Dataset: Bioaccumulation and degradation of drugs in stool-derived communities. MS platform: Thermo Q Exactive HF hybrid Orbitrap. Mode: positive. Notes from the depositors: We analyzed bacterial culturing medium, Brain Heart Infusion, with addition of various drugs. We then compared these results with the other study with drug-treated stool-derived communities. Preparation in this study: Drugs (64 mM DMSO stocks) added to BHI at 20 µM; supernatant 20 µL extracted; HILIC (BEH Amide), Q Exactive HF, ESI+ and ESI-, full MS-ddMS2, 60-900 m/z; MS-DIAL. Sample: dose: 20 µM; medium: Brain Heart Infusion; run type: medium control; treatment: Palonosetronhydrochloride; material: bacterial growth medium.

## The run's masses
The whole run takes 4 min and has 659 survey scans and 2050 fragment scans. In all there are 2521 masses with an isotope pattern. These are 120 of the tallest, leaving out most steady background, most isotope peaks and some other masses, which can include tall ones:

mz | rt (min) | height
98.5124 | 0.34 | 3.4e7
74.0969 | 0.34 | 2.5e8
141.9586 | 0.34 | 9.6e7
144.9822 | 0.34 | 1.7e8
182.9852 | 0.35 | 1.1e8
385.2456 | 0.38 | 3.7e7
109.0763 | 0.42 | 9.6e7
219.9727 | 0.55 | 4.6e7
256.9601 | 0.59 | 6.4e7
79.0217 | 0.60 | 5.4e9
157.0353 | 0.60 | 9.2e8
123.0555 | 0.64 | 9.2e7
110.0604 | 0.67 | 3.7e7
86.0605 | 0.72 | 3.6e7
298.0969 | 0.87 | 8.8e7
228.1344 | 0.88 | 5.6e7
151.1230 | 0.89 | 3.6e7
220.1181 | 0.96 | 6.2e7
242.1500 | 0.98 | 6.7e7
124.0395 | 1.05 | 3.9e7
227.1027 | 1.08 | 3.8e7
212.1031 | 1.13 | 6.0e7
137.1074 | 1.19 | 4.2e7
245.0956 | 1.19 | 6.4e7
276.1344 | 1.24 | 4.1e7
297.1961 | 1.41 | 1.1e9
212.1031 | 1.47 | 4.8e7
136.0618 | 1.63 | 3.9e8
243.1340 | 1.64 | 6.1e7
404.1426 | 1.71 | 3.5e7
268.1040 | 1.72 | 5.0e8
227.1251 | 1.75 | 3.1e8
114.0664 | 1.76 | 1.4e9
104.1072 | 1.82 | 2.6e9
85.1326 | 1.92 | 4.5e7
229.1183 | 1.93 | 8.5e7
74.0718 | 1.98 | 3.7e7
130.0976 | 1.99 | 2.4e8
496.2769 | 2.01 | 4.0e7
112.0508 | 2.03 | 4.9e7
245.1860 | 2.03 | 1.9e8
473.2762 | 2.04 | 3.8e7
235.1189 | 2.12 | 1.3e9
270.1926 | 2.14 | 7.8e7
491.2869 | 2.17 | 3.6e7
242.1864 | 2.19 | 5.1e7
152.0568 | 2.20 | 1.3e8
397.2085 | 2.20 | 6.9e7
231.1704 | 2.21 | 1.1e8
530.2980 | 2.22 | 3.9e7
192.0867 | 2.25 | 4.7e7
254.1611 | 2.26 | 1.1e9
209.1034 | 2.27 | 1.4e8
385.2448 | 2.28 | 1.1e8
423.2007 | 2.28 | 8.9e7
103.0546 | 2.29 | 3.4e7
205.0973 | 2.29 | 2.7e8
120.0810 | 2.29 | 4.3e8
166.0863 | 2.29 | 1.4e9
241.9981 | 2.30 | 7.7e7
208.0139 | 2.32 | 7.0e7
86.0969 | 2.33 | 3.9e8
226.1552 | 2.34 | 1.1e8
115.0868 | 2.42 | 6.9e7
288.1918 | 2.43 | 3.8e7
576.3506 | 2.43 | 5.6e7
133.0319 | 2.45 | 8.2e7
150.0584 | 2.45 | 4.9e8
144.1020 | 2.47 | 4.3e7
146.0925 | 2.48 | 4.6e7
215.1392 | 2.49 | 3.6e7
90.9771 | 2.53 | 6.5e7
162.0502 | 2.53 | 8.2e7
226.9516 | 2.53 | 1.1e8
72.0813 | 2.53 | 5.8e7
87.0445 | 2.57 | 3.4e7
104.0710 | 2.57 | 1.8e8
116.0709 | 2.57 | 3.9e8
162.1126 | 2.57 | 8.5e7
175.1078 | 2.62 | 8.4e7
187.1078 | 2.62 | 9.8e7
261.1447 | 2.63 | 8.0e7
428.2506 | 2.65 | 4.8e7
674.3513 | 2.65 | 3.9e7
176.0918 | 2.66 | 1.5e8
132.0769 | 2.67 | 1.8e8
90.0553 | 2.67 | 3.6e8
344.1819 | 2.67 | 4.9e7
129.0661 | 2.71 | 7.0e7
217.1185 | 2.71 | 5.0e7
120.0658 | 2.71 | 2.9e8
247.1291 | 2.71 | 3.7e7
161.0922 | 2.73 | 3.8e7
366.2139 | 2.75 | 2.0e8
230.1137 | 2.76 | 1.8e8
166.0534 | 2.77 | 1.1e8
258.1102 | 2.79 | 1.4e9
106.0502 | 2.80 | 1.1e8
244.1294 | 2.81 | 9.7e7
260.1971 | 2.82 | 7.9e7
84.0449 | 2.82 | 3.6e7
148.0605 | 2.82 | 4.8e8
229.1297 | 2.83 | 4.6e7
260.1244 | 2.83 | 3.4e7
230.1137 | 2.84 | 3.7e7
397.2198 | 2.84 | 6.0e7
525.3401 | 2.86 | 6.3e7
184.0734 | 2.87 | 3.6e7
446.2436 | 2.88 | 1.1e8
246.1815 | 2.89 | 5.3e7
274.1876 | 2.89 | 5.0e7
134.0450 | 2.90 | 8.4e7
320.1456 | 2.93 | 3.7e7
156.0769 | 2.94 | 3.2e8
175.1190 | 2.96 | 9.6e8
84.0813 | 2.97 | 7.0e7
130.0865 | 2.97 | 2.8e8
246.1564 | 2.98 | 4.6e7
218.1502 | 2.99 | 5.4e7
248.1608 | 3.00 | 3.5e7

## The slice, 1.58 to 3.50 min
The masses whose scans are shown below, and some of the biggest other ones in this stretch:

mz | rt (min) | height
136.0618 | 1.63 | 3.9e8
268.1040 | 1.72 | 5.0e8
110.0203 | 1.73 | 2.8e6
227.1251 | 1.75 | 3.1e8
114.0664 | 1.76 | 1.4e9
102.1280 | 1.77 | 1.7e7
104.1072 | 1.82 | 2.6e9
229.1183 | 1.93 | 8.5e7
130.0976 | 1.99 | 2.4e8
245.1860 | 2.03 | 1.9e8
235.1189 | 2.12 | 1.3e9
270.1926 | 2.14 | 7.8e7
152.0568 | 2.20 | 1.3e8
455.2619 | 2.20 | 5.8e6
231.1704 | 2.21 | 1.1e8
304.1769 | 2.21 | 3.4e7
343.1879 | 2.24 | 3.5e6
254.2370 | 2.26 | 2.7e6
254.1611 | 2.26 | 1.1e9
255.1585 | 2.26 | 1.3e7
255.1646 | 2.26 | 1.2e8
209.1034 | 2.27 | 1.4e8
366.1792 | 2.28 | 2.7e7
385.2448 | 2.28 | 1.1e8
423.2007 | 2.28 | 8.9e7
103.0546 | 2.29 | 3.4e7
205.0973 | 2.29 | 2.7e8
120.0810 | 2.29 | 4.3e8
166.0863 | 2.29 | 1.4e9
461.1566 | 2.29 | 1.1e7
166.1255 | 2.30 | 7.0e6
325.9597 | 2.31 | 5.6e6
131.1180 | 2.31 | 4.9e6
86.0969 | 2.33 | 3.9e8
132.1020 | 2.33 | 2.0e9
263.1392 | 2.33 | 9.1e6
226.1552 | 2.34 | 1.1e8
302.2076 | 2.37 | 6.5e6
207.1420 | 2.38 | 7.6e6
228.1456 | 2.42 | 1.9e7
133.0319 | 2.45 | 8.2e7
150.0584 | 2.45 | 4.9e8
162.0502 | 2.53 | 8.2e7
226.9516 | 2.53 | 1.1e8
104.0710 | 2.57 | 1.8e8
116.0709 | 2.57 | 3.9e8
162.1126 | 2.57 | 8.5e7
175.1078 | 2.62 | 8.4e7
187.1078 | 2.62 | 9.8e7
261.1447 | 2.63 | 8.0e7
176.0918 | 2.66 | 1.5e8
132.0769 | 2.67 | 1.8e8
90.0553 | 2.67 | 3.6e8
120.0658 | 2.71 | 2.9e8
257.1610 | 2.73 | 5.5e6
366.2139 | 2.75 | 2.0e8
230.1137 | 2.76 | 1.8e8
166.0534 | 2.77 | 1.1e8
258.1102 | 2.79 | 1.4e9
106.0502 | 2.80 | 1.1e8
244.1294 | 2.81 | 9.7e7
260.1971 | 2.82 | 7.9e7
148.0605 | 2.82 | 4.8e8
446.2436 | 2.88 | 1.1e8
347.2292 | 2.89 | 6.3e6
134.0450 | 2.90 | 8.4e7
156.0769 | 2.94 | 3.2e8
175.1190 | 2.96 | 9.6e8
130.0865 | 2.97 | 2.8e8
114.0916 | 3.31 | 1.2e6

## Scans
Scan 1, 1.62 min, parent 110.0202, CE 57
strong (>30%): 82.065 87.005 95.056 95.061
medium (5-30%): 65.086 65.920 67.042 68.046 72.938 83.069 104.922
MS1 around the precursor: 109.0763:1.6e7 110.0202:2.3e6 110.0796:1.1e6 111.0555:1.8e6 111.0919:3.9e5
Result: Reads as inorganic or metal-containing ion. This scan alone may not settle the call.

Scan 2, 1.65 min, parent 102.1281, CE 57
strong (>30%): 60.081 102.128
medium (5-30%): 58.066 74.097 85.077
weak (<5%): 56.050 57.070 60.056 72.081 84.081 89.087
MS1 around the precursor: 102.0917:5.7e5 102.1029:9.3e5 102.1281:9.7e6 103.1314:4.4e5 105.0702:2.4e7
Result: Ion formula C6H16N+; adduct and structure open. Class: Organonitrogen compounds.
Peaks: 57.070 C4H9+ loss of C2H7N | 58.066 C3H8N+ loss of C3H8 | 60.081 C3H10N+ loss of C3H6 | 74.097 C4H12N+ loss of C2H4 | 102.128 C6H16N+ precursor

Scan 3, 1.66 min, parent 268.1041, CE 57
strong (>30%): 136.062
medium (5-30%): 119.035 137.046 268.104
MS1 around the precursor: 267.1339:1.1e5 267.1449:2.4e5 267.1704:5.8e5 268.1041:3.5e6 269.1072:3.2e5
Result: Level 2: Adenosine | C10H13N5O4 | [M+H]+ | Nc1ncnc2c1ncn2C1OC(CO)C(O)C1O. Class: Nucleosides, nucleotides, and analogues / Purine nucleosides.
Peaks: 119.035 C5H3N4+ | 136.062 C5H6N5+ protonated adenine | 137.046 C5H5N4O+ | 268.104 C10H14N5O4+ precursor

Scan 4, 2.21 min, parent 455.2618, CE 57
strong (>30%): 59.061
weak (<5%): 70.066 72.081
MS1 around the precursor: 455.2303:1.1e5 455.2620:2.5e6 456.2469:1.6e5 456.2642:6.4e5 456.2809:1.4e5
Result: Low-mass fragments fit 59.061 C2H7N2+. Candidate ion formulas, none certain: C20H35N6O6+ 0.21. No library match.

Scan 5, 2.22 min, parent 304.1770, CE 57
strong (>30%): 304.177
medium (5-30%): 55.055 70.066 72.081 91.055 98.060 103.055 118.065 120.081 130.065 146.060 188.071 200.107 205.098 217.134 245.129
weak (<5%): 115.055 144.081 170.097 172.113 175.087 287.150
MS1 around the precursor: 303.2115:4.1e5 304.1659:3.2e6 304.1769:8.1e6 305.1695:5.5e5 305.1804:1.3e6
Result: [M+H]+ of C15H21N5O2; probably N=C(N)NCCCC1NC(=O)C(Cc2ccccc2)NC1=O or a near isomer. Class: Carboxylic acids and derivatives.
Peaks: 55.055 C4H7+ | 70.066 C4H8N+ | 72.081 C4H10N+ | 91.055 C7H7+ | 98.060 C5H8NO+ | 103.055 C8H7+ | 115.055 C9H7+ | 118.065 C8H8N+ | 120.081 C8H10N+ | 130.065 C9H8N+ | 144.081 C10H10N+ | 146.060 C9H8NO+ | 170.097 C12H12N+ | 172.113 C12H14N+ | 175.087 C10H11N2O+ | 188.071 C11H10NO2+ | 200.107 C13H14NO+ | 205.098 C11H13N2O2+ loss of C4H9N3 | 217.134 C13H17N2O+ loss of C2H5N3O | 245.129 C14H17N2O2+ loss of CH5N3 | 304.177 C15H22N5O2+ precursor

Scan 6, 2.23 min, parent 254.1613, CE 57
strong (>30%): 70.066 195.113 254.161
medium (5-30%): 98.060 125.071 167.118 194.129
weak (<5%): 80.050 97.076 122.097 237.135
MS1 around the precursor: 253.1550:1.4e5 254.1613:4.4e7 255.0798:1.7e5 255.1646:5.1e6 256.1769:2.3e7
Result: Tentatively Verpacamide A, NC(N)=NCCCC1NC(=O)C2CCCN2C1=O or a related isomer (C11H19N5O2, [M+H]+). Class: Carboxylic acids and derivatives.
Peaks: 70.066 C4H8N+ | 98.060 C5H8NO+ | 125.071 C6H9N2O+ | 167.118 C9H15N2O+ loss of C2H5N3O | 194.129 C10H16N3O+ loss of CH4N2O | 195.113 C10H15N2O2+ loss of CH5N3 | 254.161 C11H20N5O2+ precursor

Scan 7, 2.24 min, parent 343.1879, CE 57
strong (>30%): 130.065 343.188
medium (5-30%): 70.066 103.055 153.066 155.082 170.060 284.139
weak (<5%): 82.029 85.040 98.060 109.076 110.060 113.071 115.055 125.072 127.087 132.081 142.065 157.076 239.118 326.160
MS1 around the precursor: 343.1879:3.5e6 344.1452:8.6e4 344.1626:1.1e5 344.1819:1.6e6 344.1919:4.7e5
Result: Tentatively NC(N)=NCCCC1NC(=O)C(Cc2c[nH]c3ccccc23)NC1=O or a related isomer (C17H22N6O2, [M+H]+). Class: Indoles and derivatives.
Peaks: 70.066 C4H8N+ | 98.060 C5H8NO+ | 103.055 C8H7+ | 113.071 C5H9N2O+ | 115.055 C9H7+ | 130.065 C9H8N+ | 132.081 C9H10N+ | 153.066 C7H9N2O2+ | 155.082 C7H11N2O2+ | 170.060 C11H8NO+ | 284.139 C14H16N6O+• | 343.188 C17H23N6O2+ precursor

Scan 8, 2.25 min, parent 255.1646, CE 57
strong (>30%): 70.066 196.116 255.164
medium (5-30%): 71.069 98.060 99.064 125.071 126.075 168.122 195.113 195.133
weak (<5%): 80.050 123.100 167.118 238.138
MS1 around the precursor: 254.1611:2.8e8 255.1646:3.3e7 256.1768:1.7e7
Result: Ion formula C11H20N5O2+; adduct and structure open. What was isolated is the M+1 isotope of that ion.

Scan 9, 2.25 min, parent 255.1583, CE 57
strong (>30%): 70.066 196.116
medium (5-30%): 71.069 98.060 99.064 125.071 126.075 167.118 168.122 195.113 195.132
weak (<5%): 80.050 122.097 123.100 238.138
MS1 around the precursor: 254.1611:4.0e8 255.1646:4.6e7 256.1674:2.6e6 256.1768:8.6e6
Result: Low-mass fragments fit 70.066 C4H8N+. Formula: undetermined. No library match. The spectrum may be mixed.

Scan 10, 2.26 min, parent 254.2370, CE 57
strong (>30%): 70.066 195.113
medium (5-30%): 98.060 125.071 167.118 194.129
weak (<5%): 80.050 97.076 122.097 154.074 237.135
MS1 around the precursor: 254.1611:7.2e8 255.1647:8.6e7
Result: Formula: undetermined. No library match. The spectrum may be mixed.

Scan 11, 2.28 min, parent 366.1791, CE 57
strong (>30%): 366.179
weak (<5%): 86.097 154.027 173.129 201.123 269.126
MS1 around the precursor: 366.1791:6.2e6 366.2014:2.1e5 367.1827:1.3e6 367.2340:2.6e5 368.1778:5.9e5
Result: Tentatively Leu-Val-Pro, CC(C)CC(N)C(=O)NC(C(=O)N1CCCC1C(=O)O)C(C)C or a related isomer (C16H29N3O4, [M+K]+). Class: Carboxylic acids and derivatives. This ion alone may not settle the call.
Peaks: 86.097 C5H12N+ | 154.027 C5H9KNO2+ | 173.129 C8H17N2O2+ | 201.123 C9H17N2O3+ | 366.179 C16H29KN3O4+ precursor

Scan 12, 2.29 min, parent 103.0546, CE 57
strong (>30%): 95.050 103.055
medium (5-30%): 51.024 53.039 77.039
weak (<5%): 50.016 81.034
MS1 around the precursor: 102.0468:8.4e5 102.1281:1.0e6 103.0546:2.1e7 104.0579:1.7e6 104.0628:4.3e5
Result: Ion formula C8H7+; adduct and structure open.

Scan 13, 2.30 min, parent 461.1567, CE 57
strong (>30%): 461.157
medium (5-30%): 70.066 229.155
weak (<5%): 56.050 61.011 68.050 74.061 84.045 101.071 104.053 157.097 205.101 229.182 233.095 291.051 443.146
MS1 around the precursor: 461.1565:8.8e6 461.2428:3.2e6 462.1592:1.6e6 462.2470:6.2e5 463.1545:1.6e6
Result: Low-mass fragments fit 157.097 C7H13N2O2+, 70.066 C4H8N+, 56.050 C3H6N+. Candidate ion formulas, none certain: C23H29N2O4S2+ 0.27. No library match.

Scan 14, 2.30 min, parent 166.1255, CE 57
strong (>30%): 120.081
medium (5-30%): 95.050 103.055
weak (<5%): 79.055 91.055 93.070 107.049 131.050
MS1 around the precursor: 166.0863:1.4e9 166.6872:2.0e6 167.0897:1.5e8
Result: Formula: undetermined. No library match. The spectrum may be mixed.

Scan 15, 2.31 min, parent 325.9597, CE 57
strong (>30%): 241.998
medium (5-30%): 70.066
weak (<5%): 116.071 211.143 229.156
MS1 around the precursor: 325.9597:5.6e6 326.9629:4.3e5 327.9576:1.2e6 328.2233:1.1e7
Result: Low-mass fragments fit 70.066 C4H8N+. Candidate ion formulas, none certain: C6H11KNO8P2+ 0.10. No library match.

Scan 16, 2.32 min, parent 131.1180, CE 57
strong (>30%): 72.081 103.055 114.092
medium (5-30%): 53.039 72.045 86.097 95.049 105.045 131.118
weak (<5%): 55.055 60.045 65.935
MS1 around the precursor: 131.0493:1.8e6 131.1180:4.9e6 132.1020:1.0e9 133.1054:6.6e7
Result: Likely N-acetylputrescine, CC(=O)NCCCCN (C6H14N2O, [M+H]+). Class: Carboximidic acids and derivatives.
Ranked candidates for C6H14N2O [M+H]+: N-acetylputrescine, CC(=O)NCCCCN, p=0.80 | none of these, p=0.20
Peaks: 53.039 C4H5+ | 72.045 C3H6NO+ loss of C3H9N | 72.081 C4H10N+ from *CCCCN | 86.097 C5H12N+ loss of CH3NO | 114.092 C6H12NO+ loss of NH3 | 131.118 C6H15N2O+ precursor

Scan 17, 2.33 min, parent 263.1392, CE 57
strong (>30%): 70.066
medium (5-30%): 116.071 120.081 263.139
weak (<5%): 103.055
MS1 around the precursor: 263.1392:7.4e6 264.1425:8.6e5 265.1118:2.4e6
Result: Tentatively Prolylyphenylalanine, O=C(O)C(Cc1ccccc1)NC(=O)C1CCCN1 or a related isomer (C14H18N2O3, [M+H]+). Class: Carboxylic acids and derivatives.
Peaks: 70.066 C4H8N+ | 116.071 C5H10NO2+ | 120.081 C8H10N+ | 263.139 C14H19N2O3+ precursor

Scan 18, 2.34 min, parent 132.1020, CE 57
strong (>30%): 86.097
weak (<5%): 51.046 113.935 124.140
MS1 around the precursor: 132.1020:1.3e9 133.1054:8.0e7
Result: Ion C6H14NO2+, likely [M+H]+ of C6H13NO2; structure open. Class: Carboxylic acids and derivatives.
Ranked candidates for C6H13NO2 [M+H]+: Isoleucine, CCC(C)C(N)C(=O)O, p=0.27 | Leucine, CC(C)CC(N)C(=O)O, p=0.05 | none of these, p=0.68
Peaks: 86.097 C5H12N+ loss of CH2O2

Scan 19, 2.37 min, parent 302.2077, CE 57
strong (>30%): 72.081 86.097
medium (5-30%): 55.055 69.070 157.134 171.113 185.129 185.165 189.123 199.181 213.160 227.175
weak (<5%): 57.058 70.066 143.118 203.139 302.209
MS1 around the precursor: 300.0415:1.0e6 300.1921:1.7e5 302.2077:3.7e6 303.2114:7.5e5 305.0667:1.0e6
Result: Tentatively Ile-Val-Ala, CCC(C)C(N)C(=O)NC(C(=O)NC(C)C(=O)O)C(C)C or a related isomer (C14H27N3O4, [M+H]+).
Ranked candidates for C14H27N3O4 [M+H]+: Ile-Val-Ala, CCC(C)C(N)C(=O)NC(C(=O)NC(C)C(=O)O)C(C)C, p=0.24 | Val-Ile-Ala, CCC(C)C(NC(=O)C(N)C(C)C)C(=O)NC(C)C(=O)O, p=0.04 | Leu-Val-Ala, CC(C)CC(N)C(=O)NC(C(=O)NC(C)C(=O)O)C(C)C, p=0.03 | none of these, p=0.69
Peaks: 55.055 C4H7+ | 69.070 C5H9+ | 70.066 C4H8N+ | 72.081 C4H10N+ | 86.097 C5H12N+ | 157.134 C8H17N2O+ | 171.113 C8H15N2O2+ | 185.129 C9H17N2O2+ | 185.165 C10H21N2O+ | 189.123 C8H17N2O3+ | 199.181 C11H23N2O+ | 203.139 C9H19N2O3+ loss of C5H9NO | 213.160 C11H21N2O2+ loss of C3H7NO2 | 227.175 C12H23N2O2+ loss of C2H5NO2 | 302.209 C14H28N3O4+ precursor

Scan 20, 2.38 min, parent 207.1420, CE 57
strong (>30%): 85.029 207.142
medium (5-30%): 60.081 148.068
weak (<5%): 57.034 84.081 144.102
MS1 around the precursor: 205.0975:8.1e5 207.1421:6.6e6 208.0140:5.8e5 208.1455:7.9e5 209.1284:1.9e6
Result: Mass differences fit C3H9N to 148.068. Candidate ion formulas, none certain: C10H23O2S+ 0.21. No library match.

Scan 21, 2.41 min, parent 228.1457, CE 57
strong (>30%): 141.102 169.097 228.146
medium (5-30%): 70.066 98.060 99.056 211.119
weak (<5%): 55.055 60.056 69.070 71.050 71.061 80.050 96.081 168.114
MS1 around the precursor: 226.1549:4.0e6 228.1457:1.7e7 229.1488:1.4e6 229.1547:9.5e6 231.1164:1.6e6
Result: Ion formula C9H18N5O2+; adduct and structure open. Class: Carboxylic acids and derivatives.
Peaks: 70.066 C4H8N+ | 71.061 C3H7N2+ | 96.081 C6H10N+ | 98.060 C5H8NO+ | 99.056 C4H7N2O+ | 141.102 C7H13N2O+ loss of C2H5N3O | 169.097 C8H13N2O2+ loss of CH5N3 | 211.119 C9H15N4O2+ loss of NH3 | 228.146 C9H18N5O2+ precursor

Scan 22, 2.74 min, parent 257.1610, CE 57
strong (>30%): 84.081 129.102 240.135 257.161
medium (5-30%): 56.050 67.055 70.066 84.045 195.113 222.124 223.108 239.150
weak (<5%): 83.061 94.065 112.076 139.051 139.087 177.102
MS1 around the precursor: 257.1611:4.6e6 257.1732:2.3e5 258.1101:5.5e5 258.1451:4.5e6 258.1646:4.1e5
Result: Ion formula C11H21N4O3+; adduct and structure open. Class: Carboxylic acids and derivatives.
Ranked candidates: NCCCCC1NC(=O)C(CCC(N)=O)NC1=O as [M+H]+ (in silico), p=0.06 | NC(=O)CCC(N)C(=O)NC1CCCCNC1=O as [M+H]+ (in silico), p=0.05 | Gln-Lys, NCCCCC(NC(=O)C(N)CCC(N)=O)C(=O)O as [M+H-H2O]+, p=0.04 | none of these, p=0.85
Peaks: 56.050 C3H6N+ | 67.055 C5H7+ | 70.066 C4H8N+ | 84.045 C4H6NO+ | 84.081 C5H10N+ | 112.076 C6H10NO+ | 129.102 C6H13N2O+ | 195.113 C10H15N2O2+ loss of CH6N2O | 222.124 C11H16N3O2+ loss of H2O + NH3 | 239.150 C11H19N4O2+ loss of H2O | 240.135 C11H18N3O3+ loss of NH3 | 257.161 C11H21N4O3+ precursor

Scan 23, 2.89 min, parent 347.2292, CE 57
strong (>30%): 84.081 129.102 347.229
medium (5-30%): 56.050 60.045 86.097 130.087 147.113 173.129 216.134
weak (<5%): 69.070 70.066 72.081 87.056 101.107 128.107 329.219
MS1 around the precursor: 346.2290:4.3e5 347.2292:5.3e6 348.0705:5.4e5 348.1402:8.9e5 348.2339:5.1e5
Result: Ion C15H31N4O5+, likely [M+H]+ of C15H30N4O5; structure open. Class: Polypeptides.
Ranked candidates for C15H30N4O5 [M+H]+: threonylvalyllysine, CC(C)C(NC(=O)C(N)C(C)O)C(=O)NC(CCCCN)C(=O)O, p=0.49 | none of these, p=0.51
Peaks: 56.050 C3H6N+ | 60.045 C2H6NO+ | 72.081 C4H10N+ | 84.081 C5H10N+ | 86.097 C5H12N+ | 129.102 C6H13N2O+ | 130.087 C6H12NO2+ | 147.113 C6H15N2O2+ | 173.129 C8H17N2O2+ | 216.134 C9H18N3O3+ | 347.229 C15H31N4O5+ precursor

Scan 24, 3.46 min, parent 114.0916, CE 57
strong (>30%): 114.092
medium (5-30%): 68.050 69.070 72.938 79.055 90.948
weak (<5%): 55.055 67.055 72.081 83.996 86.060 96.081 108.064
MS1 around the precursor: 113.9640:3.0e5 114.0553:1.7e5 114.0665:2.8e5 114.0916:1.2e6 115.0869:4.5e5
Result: Ion formula C6H12NO+; adduct and structure open.
Peaks: 55.055 C4H7+ loss of C2H5NO | 67.055 C5H7+ loss of CH5NO | 68.050 C4H6N+ loss of C2H6O | 69.070 C5H9+ loss of CH3NO | 72.081 C4H10N+ loss of C2H2O | 79.055 C6H7+ loss of H2O + NH3 | 86.060 C4H8NO+ loss of C2H4 | 96.081 C6H10N+ loss of H2O | 114.092 C6H12NO+ precursor

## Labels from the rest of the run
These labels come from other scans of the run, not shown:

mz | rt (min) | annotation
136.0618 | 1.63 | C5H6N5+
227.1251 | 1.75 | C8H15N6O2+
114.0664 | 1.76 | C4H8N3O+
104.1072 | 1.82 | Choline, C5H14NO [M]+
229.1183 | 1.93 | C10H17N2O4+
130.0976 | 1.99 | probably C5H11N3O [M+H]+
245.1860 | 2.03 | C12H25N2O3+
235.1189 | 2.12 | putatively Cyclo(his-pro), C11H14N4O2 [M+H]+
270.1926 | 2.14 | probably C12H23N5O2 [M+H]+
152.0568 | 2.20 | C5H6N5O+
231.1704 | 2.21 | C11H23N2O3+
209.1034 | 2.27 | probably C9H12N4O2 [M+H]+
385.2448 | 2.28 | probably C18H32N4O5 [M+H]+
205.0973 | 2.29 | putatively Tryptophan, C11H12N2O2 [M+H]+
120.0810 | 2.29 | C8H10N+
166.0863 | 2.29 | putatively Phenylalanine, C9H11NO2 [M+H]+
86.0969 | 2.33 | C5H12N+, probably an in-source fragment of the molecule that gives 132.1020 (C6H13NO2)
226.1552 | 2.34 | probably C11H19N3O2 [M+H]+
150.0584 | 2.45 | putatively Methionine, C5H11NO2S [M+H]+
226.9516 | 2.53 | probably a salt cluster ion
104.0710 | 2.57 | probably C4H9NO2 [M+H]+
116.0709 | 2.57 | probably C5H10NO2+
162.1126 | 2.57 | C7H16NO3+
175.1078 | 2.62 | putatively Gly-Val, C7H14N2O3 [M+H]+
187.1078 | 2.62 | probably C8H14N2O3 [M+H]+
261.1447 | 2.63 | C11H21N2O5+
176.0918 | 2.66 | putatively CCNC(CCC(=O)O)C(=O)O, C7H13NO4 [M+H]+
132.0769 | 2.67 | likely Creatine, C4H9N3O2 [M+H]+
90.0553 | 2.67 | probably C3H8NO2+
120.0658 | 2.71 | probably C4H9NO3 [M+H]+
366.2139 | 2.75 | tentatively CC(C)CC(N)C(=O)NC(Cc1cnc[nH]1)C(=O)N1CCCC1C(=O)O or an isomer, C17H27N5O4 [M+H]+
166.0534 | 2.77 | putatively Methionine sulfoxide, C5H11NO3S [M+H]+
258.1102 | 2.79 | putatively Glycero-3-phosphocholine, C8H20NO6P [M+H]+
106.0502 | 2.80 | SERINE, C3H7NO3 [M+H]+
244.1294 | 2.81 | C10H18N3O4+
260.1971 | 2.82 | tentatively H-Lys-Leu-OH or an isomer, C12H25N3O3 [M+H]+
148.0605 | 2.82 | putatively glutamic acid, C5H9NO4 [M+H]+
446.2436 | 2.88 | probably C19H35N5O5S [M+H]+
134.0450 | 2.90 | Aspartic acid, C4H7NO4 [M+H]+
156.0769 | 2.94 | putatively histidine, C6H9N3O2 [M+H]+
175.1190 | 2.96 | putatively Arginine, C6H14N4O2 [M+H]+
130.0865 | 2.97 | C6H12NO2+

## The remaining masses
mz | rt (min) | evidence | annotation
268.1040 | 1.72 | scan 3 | putatively Adenosine, C10H13N5O4 [M+H]+
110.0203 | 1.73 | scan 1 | probably an inorganic or metal-containing ion
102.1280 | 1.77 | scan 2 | C6H16N+
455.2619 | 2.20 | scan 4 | no label
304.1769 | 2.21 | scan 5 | likely N=C(N)NCCCC1NC(=O)C(Cc2ccccc2)NC1=O or an isomer, C15H21N5O2 [M+H]+
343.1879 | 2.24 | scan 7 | tentatively NC(N)=NCCCC1NC(=O)C(Cc2c[nH]c3ccccc23)NC1=O or an isomer, C17H22N6O2 [M+H]+
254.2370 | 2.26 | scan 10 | no label
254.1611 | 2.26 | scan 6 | tentatively Verpacamide A or an isomer, C11H19N5O2 [M+H]+
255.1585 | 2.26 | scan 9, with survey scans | probably an isotope peak of 254.1611
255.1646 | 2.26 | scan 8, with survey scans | probably an isotope peak of 254.1611
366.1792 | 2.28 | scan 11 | tentatively Leu-Val-Pro or an isomer, C16H29N3O4 [M+K]+
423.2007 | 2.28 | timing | probably [M+K]+ of the molecule that gives 385.2448 (C18H32N4O5)
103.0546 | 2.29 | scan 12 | probably C8H7+
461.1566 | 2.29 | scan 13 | no label
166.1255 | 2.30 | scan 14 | no label
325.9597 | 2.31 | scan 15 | no label
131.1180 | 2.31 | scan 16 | likely N-acetylputrescine, C6H14N2O [M+H]+
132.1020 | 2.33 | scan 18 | probably C6H13NO2 [M+H]+
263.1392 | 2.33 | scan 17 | tentatively Prolylyphenylalanine or an isomer, C14H18N2O3 [M+H]+
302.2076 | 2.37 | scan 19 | tentatively Ile-Val-Ala or an isomer, C14H27N3O4 [M+H]+
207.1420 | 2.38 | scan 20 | no label
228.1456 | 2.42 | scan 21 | C9H18N5O2+
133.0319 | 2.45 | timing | probably [M+H-NH3]+ of the molecule that gives 150.0584 (putatively Methionine)
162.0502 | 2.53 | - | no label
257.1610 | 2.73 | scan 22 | C11H21N4O3+
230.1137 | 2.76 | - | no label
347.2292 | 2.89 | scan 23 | probably C15H30N4O5 [M+H]+
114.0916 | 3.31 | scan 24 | C6H12NO+

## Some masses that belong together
- At 2.28 min, 2 masses probably come from one molecule, C18H32N4O5: 385.2448 [M+H]+ and 423.2007 [M+K]+.
- At 2.33 min, 2 masses probably come from one molecule, C6H13NO2: 132.1020 [M+H]+ and 86.0969 fragment.
- At 2.45 min, 2 masses probably come from one molecule, putatively Methionine (C5H11NO2S): 150.0584 [M+H]+ and 133.0319 [M+H-NH3]+.